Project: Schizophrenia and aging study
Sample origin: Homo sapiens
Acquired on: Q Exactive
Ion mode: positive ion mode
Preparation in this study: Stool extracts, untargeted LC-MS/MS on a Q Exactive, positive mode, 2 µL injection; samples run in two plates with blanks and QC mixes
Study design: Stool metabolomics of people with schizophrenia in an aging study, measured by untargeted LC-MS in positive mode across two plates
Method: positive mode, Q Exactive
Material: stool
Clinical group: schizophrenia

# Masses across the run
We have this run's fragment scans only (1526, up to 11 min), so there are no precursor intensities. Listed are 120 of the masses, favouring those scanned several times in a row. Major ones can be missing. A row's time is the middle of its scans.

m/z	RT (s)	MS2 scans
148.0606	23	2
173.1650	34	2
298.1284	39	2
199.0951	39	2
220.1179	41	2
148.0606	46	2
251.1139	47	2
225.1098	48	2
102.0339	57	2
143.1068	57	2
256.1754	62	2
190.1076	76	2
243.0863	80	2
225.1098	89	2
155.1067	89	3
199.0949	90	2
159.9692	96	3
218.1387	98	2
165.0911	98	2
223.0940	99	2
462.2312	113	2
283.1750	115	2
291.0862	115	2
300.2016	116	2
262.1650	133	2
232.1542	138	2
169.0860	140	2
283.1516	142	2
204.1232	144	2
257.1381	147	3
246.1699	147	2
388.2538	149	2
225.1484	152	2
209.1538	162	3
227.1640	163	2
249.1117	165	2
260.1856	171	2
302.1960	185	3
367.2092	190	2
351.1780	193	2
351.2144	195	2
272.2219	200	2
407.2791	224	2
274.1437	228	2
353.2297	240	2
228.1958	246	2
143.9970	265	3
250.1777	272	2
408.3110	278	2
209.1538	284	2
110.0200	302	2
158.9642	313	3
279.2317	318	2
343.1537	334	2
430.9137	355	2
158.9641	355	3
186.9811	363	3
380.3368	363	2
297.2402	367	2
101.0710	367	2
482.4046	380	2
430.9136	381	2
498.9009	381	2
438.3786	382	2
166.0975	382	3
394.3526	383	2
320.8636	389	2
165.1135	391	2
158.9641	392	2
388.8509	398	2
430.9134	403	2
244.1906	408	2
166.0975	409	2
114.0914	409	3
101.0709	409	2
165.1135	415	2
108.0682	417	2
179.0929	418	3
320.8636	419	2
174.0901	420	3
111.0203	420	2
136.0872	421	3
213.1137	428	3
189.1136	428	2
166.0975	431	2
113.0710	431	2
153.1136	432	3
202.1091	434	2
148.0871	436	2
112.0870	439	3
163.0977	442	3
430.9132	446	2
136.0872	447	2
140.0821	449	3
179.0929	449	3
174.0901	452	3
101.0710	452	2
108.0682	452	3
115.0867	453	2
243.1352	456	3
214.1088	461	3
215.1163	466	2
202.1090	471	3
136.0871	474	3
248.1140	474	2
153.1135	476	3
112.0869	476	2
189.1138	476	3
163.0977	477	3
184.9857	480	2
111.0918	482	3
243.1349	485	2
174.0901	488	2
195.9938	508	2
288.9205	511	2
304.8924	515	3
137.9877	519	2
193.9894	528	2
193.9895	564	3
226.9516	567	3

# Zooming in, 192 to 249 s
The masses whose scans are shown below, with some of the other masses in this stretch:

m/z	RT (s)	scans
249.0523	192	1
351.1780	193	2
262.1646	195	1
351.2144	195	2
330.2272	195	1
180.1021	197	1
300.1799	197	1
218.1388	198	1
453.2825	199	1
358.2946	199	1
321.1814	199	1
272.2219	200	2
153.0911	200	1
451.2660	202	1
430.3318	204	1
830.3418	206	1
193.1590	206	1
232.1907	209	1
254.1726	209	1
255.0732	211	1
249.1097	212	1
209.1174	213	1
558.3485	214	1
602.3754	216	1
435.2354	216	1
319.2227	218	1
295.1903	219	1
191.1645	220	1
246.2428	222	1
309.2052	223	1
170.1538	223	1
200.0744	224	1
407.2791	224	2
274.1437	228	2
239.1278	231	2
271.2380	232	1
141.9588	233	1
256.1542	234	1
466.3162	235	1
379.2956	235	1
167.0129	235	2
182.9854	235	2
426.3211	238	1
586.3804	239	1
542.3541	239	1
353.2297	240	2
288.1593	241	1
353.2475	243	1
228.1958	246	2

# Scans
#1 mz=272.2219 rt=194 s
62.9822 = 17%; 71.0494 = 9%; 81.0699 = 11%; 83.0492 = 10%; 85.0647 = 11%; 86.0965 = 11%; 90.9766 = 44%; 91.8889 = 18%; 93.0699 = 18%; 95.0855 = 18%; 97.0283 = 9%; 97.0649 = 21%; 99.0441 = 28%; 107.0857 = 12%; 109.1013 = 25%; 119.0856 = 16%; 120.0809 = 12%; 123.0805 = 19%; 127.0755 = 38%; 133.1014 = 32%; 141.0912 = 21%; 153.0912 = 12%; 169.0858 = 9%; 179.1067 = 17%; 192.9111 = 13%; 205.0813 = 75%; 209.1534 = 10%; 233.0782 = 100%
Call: Tentative composition C15H30NO3+. This scan alone may not settle the call. Confidence 0.80.
Peak assignments: 209.1534 C13H21O2+ | 141.0912 C8H13O2+ | 133.1014 C10H13+ | 127.0755 C7H11O2+ | 123.0805 C8H11O+ | 120.0809 C8H10N+ | 119.0856 C9H11+ | 109.1013 C8H13+ | 107.0857 C8H11+ | 99.0441 C5H7O2+ | 97.0649 C6H9O+ | 97.0283 C5H5O2+ | 95.0855 C7H11+ | 93.0699 C7H9+ | 86.0965 C5H12N+ | 85.0647 C5H9O+ | 83.0492 C5H7O+ | 81.0699 C6H9+ | 71.0494 C4H7O+

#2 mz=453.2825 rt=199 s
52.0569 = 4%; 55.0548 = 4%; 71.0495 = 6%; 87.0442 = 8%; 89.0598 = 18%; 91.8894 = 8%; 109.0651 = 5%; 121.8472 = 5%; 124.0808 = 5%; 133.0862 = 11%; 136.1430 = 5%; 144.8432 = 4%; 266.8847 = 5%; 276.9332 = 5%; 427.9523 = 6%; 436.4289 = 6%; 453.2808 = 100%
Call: Low-mass fragments fit 133.0862 C6H13O3+, 109.0651 C7H9O+, 89.0598 C4H9O2+, 87.0442 C4H7O2+, 71.0495 C4H7O+. Possible markers: 133.0862 (polyethylene glycol unit), 89.0598 (polyethylene glycol unit). Formula: undetermined. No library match.

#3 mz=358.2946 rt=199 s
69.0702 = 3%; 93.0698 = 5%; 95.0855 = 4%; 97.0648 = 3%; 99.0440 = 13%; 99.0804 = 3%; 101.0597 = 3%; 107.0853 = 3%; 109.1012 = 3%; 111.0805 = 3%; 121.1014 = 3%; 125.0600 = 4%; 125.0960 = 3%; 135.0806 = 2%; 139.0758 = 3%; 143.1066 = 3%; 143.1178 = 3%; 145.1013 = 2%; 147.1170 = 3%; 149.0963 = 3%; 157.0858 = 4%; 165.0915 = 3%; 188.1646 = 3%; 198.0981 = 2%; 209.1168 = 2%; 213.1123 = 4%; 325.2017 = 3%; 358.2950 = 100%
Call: Formula candidates: C20H40NO4+, score 0.88. Assuming C20H40NO4+: fragment formulas: 188.1646 C10H22NO2+, 165.0915 C10H13O2+, 157.0858 C8H13O3+, 149.0963 C10H13O+, 147.1170 C11H15+, 145.1013 C11H13+, 143.1066 C8H15O2+, 139.0758 C8H11O2+, 135.0806 C9H11O+, 125.0960 C8H13O+, 125.0600 C7H9O2+, 121.1014 C9H13+, 111.0805 C7H11O+, 109.1012 C8H13+, 107.0853 C8H11+, 101.0597 C5H9O2+, 99.0804 C6H11O+, 99.0440 C5H7O2+, 97.0648 C6H9O+, 95.0855 C7H11+, 93.0698 C7H9+, 69.0702 C5H9+. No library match.

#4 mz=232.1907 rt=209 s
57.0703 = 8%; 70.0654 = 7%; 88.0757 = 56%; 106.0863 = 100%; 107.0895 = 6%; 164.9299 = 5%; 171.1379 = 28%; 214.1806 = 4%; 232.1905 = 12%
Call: [M+H]+ of C12H25NO3, probably N,N-bis(2-hydroxyethyl)octanamide, CCCCCCCC(=O)N(CCO)CCO. Confidence 0.78. Class: Fatty Acyls.
Chance of each structure for C12H25NO3 [M+H]+: N,N-bis(2-hydroxyethyl)octanamide, CCCCCCCC(=O)N(CCO)CCO, p=78% | something else, p=22%
Peak assignments: 232.1905 precursor | 214.1806 C12H24NO2+ | 171.1379 C10H19O2+ | 106.0863 C4H12NO2+ | 88.0757 C4H10NO+ | 70.0654 C4H8N+ | 57.0703 C4H9+

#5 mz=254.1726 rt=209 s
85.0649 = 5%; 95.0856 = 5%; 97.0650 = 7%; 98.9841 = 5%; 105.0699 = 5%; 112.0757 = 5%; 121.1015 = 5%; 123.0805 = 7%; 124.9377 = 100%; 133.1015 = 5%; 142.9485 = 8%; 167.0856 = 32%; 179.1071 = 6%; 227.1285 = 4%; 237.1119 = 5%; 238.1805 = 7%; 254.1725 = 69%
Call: Elutes with scan 4, and together they fit one molecule, C12H25NO3, as [M+H]+ there and [M+Na]+ here. That would make the ion C12H25NNaO3+.

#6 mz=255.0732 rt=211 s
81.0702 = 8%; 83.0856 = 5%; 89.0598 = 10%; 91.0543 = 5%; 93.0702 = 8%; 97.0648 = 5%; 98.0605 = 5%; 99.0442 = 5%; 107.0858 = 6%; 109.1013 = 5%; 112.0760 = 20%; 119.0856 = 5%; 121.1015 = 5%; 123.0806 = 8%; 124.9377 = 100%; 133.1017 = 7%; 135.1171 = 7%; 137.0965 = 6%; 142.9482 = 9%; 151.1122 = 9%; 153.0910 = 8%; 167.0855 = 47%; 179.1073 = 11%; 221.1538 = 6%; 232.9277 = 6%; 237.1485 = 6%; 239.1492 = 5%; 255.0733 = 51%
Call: Low-mass fragments fit 123.0806 C8H11O+, 112.0760 C6H10NO+, 107.0858 C8H11+, 97.0648 C6H9O+, 93.0702 C7H9+, 91.0543 C7H7+, 89.0598 C4H9O2+, 81.0702 C6H9+. Formula: undetermined. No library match.

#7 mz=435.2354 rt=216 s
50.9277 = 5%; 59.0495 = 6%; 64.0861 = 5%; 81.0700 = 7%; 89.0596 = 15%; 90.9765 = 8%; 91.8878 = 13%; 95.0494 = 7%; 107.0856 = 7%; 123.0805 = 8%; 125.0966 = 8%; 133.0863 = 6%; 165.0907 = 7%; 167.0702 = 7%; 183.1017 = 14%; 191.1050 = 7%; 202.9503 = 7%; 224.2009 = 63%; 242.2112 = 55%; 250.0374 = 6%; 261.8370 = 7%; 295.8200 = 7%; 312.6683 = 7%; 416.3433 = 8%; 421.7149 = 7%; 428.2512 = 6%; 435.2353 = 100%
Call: Low-mass fragments fit 133.0863 C6H13O3+, 125.0966 C8H13O+, 123.0805 C8H11O+, 107.0856 C8H11+, 95.0494 C6H7O+, 89.0596 C4H9O2+, 81.0700 C6H9+, 59.0495 C3H7O+. Possible markers: 89.0596 (polyethylene glycol unit). Formula: undetermined. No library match.

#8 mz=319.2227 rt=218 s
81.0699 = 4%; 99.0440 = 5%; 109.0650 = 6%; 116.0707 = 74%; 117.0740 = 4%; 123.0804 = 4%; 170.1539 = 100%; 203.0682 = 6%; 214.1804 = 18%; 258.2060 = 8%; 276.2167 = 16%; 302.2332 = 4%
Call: Tentative composition C15H31N2O5+. Confidence 0.51.
Peak assignments: 276.2167 C14H30NO4+ | 258.2060 C14H28NO3+ | 214.1804 C12H24NO2+ | 170.1539 C10H20NO+ | 123.0804 C8H11O+ | 116.0707 C5H10NO2+ | 109.0650 C7H9O+ | 99.0440 C5H7O2+ | 81.0699 C6H9+

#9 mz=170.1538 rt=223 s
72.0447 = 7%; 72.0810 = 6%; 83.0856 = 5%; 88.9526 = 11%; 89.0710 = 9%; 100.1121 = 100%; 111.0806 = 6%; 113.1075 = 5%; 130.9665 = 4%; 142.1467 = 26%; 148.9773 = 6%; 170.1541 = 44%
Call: The ion is C10H20NO+. Confidence 0.96.
Peak assignments: 170.1541 precursor | 111.0806 C7H11O+ | 100.1121 C6H14N+ | 83.0856 C6H11+ | 72.0810 C4H10N+ | 72.0447 C3H6NO+

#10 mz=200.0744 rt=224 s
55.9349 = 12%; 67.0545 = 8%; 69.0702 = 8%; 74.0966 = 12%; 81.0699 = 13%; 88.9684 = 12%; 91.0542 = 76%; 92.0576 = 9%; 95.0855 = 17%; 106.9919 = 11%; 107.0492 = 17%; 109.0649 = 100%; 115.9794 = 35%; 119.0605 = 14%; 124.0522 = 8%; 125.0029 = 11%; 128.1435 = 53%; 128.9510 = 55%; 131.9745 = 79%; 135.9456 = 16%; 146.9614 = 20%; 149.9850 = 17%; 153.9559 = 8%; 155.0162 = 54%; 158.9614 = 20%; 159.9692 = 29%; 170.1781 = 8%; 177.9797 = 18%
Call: Tentative composition C9H14NO2S+. Some main peaks are unassigned, so the spectrum may be mixed.

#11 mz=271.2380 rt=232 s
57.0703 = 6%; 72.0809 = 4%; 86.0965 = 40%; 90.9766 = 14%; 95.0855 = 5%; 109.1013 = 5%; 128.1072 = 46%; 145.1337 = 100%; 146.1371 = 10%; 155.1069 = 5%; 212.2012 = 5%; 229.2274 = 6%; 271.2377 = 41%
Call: C15H31N2O2+; most likely C15H30N2O2 as [M+H]+. No structure assigned. Confidence 0.96.
Chance of each structure for C15H30N2O2 [M+H]+: CCCCCCCC(=O)NCCCCCNC(C)=O (in silico), p=22% | something else, p=78%
Peak assignments: 271.2377 precursor | 229.2274 C13H29N2O+ | 212.2012 C13H26NO+ | 155.1069 C9H15O2+ | 145.1337 C7H17N2O+ | 128.1072 C7H14NO+ | 109.1013 C8H13+ | 95.0855 C7H11+ | 86.0965 C5H12N+ | 72.0809 C4H10N+ | 57.0703 C4H9+

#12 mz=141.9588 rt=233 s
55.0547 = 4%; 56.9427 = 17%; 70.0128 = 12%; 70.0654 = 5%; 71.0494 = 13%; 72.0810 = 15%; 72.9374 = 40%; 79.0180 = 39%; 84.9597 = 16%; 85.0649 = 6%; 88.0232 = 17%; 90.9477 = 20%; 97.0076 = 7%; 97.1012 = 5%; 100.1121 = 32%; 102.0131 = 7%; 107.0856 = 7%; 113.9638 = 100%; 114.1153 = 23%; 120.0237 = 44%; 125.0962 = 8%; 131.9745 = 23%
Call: Reads as iron adduct ion (FeC3H4NO2+). Confidence 0.97.

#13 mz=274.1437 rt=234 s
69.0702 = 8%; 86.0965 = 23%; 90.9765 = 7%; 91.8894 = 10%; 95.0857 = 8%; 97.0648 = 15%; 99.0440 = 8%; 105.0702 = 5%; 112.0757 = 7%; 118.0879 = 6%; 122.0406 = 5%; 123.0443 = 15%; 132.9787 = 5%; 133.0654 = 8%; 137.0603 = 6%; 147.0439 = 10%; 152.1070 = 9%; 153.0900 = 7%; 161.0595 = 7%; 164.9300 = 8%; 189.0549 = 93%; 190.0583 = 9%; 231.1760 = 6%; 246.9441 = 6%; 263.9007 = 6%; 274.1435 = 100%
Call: Tentatively O=C(C=CC=Cc1ccc(O)c(O)c1)N1CCCCC1 (C16H19NO3, [M+H]+). Confidence 0.61.
Chance of each structure for C16H19NO3 [M+H]+: O=C(C=CC=Cc1ccc(O)c(O)c1)N1CCCCC1, p=61% | something else, p=39%
Peak assignments: 274.1435 precursor | 189.0549 C11H9O3+ | 161.0595 C10H9O2+ | 152.1070 C9H14NO+ | 147.0439 C9H7O2+ | 137.0603 C8H9O2+ | 133.0654 C9H9O+ | 123.0443 C7H7O2+ | 112.0757 C6H10NO+ | 105.0702 C8H9+ | 99.0440 C5H7O2+ | 97.0648 C6H9O+ | 95.0857 C7H11+ | 86.0965 C5H12N+ | 69.0702 C5H9+

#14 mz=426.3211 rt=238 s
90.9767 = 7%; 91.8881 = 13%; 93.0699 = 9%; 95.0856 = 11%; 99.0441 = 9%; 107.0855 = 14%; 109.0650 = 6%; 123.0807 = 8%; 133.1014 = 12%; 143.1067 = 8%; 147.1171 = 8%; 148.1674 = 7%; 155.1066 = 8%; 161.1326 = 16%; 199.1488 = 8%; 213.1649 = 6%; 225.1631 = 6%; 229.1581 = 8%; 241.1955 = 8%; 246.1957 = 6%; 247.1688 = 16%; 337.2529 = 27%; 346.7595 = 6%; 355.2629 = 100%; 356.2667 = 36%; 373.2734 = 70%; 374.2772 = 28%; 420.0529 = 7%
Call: [M+NH4]+ of C24H40O5; probably cholic acid, CC(CCC(=O)O)C1CCC2C3C(O)CC4CC(O)CCC4(C)C3CC(O)C12C or a near isomer. Confidence 0.87. Class: Steroids and steroid derivatives.
Chance of each structure for C24H40O5 [M+NH4]+: cholic acid, CC(CCC(=O)O)C1CCC2C3C(O)CC4CC(O)CCC4(C)C3CC(O)C12C, p=17% | 1,3,12-Trihydroxycholan-24-oic acid, CC(CCC(=O)O)C1CCC2C3CCC4CC(O)CC(O)C4(C)C3CC(O)C12C, p=10% | 3alpha,11beta,12beta-Trihydroxy-5beta-cholan-24-oic Acid, CC(CCC(=O)O)C1CCC2C3CCC4CC(O)CCC4(C)C3C(O)C(O)C12C, p=9% | 1beta,3alpha,7alpha-Trihydroxy-5beta-cholan-24-oic Acid, CC(CCC(=O)O)C1CCC2C3C(O)CC4CC(O)CC(O)C4(C)C3CCC12C, p=9% | CC(CCC(=O)O)C1CC(O)C2C3CCC4CC(O)CCC4(C)C3C(O)CC12C, p=7% | something else, p=48%
Peak assignments: 373.2734 C24H37O3+ | 355.2629 C24H35O2+ | 337.2529 C24H33O+ | 229.1581 C16H21O+ | 225.1631 C17H21+ | 213.1649 C16H21+ | 199.1488 C15H19+ | 161.1326 C12H17+ | 155.1066 C9H15O2+ | 147.1171 C11H15+ | 143.1067 C8H15O2+ | 133.1014 C10H13+ | 123.0807 C8H11O+ | 109.0650 C7H9O+ | 107.0855 C8H11+ | 99.0441 C5H7O2+ | 95.0856 C7H11+ | 93.0699 C7H9+

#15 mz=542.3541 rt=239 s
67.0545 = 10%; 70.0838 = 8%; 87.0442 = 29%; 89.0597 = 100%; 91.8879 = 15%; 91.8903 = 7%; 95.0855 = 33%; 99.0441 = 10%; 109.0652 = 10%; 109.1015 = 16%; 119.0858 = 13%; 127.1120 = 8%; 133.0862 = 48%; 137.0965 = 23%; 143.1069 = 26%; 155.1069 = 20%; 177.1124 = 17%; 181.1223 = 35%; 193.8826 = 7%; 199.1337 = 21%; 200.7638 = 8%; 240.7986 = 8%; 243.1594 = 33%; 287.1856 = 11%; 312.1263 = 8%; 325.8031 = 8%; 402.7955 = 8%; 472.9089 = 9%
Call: C25H52NO11+; most likely C25H48O11 as [M+NH4]+. No structure assigned. Confidence 0.94.
Peak assignments: 287.1856 C15H27O5+ | 243.1594 C13H23O4+ | 199.1337 C11H19O3+ | 181.1223 C11H17O2+ | 177.1124 C8H17O4+ | 155.1069 C9H15O2+ | 143.1069 C8H15O2+ | 137.0965 C9H13O+ | 133.0862 C6H13O3+ | 127.1120 C8H15O+ | 119.0858 C9H11+ | 109.1015 C8H13+ | 109.0652 C7H9O+ | 99.0441 C5H7O2+ | 95.0855 C7H11+ | 89.0597 C4H9O2+ | 87.0442 C4H7O2+ | 67.0545 C5H7+

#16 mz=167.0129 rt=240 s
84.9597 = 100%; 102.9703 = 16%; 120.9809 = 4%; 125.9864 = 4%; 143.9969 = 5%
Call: Reads as inorganic or metal-containing ion. Confidence 0.80.

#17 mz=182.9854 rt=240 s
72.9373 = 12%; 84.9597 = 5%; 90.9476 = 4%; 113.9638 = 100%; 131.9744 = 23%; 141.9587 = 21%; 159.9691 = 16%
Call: Reads as inorganic or metal-containing ion. Confidence 0.80.

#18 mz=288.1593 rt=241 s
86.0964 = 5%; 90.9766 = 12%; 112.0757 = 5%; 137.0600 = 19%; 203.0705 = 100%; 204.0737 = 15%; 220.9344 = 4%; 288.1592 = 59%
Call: The ion is C17H22NO3+. Confidence 1.00. Class: Phenols.
Peak assignments: 288.1592 precursor | 203.0705 C12H11O3+ | 137.0600 C8H9O2+ | 112.0757 C6H10NO+ | 86.0964 C5H12N+

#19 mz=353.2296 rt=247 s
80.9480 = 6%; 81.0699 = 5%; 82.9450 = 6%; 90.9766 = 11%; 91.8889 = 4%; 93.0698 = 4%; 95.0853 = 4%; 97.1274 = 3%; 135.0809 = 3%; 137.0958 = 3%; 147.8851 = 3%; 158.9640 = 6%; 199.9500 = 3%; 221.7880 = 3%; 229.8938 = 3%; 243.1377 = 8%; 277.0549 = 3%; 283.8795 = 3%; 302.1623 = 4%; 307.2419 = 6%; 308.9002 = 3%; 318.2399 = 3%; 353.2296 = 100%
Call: Tentative composition C18H34NaO5+. This scan alone may not settle the call.

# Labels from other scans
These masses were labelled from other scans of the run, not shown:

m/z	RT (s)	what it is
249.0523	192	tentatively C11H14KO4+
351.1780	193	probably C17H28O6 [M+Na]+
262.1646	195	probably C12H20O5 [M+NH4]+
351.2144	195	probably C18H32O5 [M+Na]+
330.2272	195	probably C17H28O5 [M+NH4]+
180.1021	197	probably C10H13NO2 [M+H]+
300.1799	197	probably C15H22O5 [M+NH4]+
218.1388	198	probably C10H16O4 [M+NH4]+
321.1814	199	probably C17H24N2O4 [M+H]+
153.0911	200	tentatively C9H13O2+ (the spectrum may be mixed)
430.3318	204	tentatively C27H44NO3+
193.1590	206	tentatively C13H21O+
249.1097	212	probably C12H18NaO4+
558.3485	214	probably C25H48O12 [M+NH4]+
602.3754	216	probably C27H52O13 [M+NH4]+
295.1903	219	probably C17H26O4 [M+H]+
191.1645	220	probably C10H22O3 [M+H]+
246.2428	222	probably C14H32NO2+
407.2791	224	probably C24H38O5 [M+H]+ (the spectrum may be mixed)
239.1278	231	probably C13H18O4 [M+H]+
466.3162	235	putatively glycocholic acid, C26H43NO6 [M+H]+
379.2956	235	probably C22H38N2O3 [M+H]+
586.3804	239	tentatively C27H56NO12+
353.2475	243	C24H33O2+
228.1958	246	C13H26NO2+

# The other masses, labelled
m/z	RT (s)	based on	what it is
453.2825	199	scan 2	unlabelled
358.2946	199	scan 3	unlabelled
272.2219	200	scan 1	tentatively C15H30NO3+
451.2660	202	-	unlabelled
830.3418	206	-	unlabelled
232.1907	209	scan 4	likely N,N-bis(2-hydroxyethyl)octanamide, C12H25NO3 [M+H]+, usually a lab contaminant
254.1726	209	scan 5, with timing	probably [M+Na]+ of the molecule that gives 232.1907 (likely N,N-bis(2-hydroxyethyl)octanamide), usually a lab contaminant
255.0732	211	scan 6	unlabelled
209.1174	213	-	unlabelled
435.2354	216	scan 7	unlabelled
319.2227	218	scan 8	tentatively C15H31N2O5+
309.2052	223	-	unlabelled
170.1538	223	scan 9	C10H20NO+
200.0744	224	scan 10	tentatively C9H14NO2S+ (the spectrum may be mixed)
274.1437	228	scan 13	tentatively O=C(C=CC=Cc1ccc(O)c(O)c1)N1CCCCC1, C16H19NO3 [M+H]+
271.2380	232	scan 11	probably C15H30N2O2 [M+H]+
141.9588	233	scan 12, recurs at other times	probably an iron adduct ion (perhaps background, or a peak's tail)
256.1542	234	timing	probably [M+NH4]+ of the molecule that gives 239.1278 (C13H18O4)
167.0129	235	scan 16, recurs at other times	probably an inorganic or metal-containing ion (perhaps background, or a peak's tail)
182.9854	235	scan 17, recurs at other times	probably an inorganic or metal-containing ion (perhaps background, or a peak's tail)
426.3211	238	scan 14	likely cholic acid or an isomer, C24H40O5 [M+NH4]+
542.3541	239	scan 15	probably C25H48O11 [M+NH4]+
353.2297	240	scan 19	tentatively C18H34NaO5+
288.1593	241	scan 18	C17H22NO3+

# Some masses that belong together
- At 209 s, 2 masses probably come from one molecule, likely N,N-bis(2-hydroxyethyl)octanamide (C12H25NO3), usually a lab contaminant: 232.1907 [M+H]+ and 254.1726 [M+Na]+.
- At 231 s, 2 masses probably come from one molecule, C13H18O4: 239.1278 [M+H]+ and 256.1542 [M+NH4]+.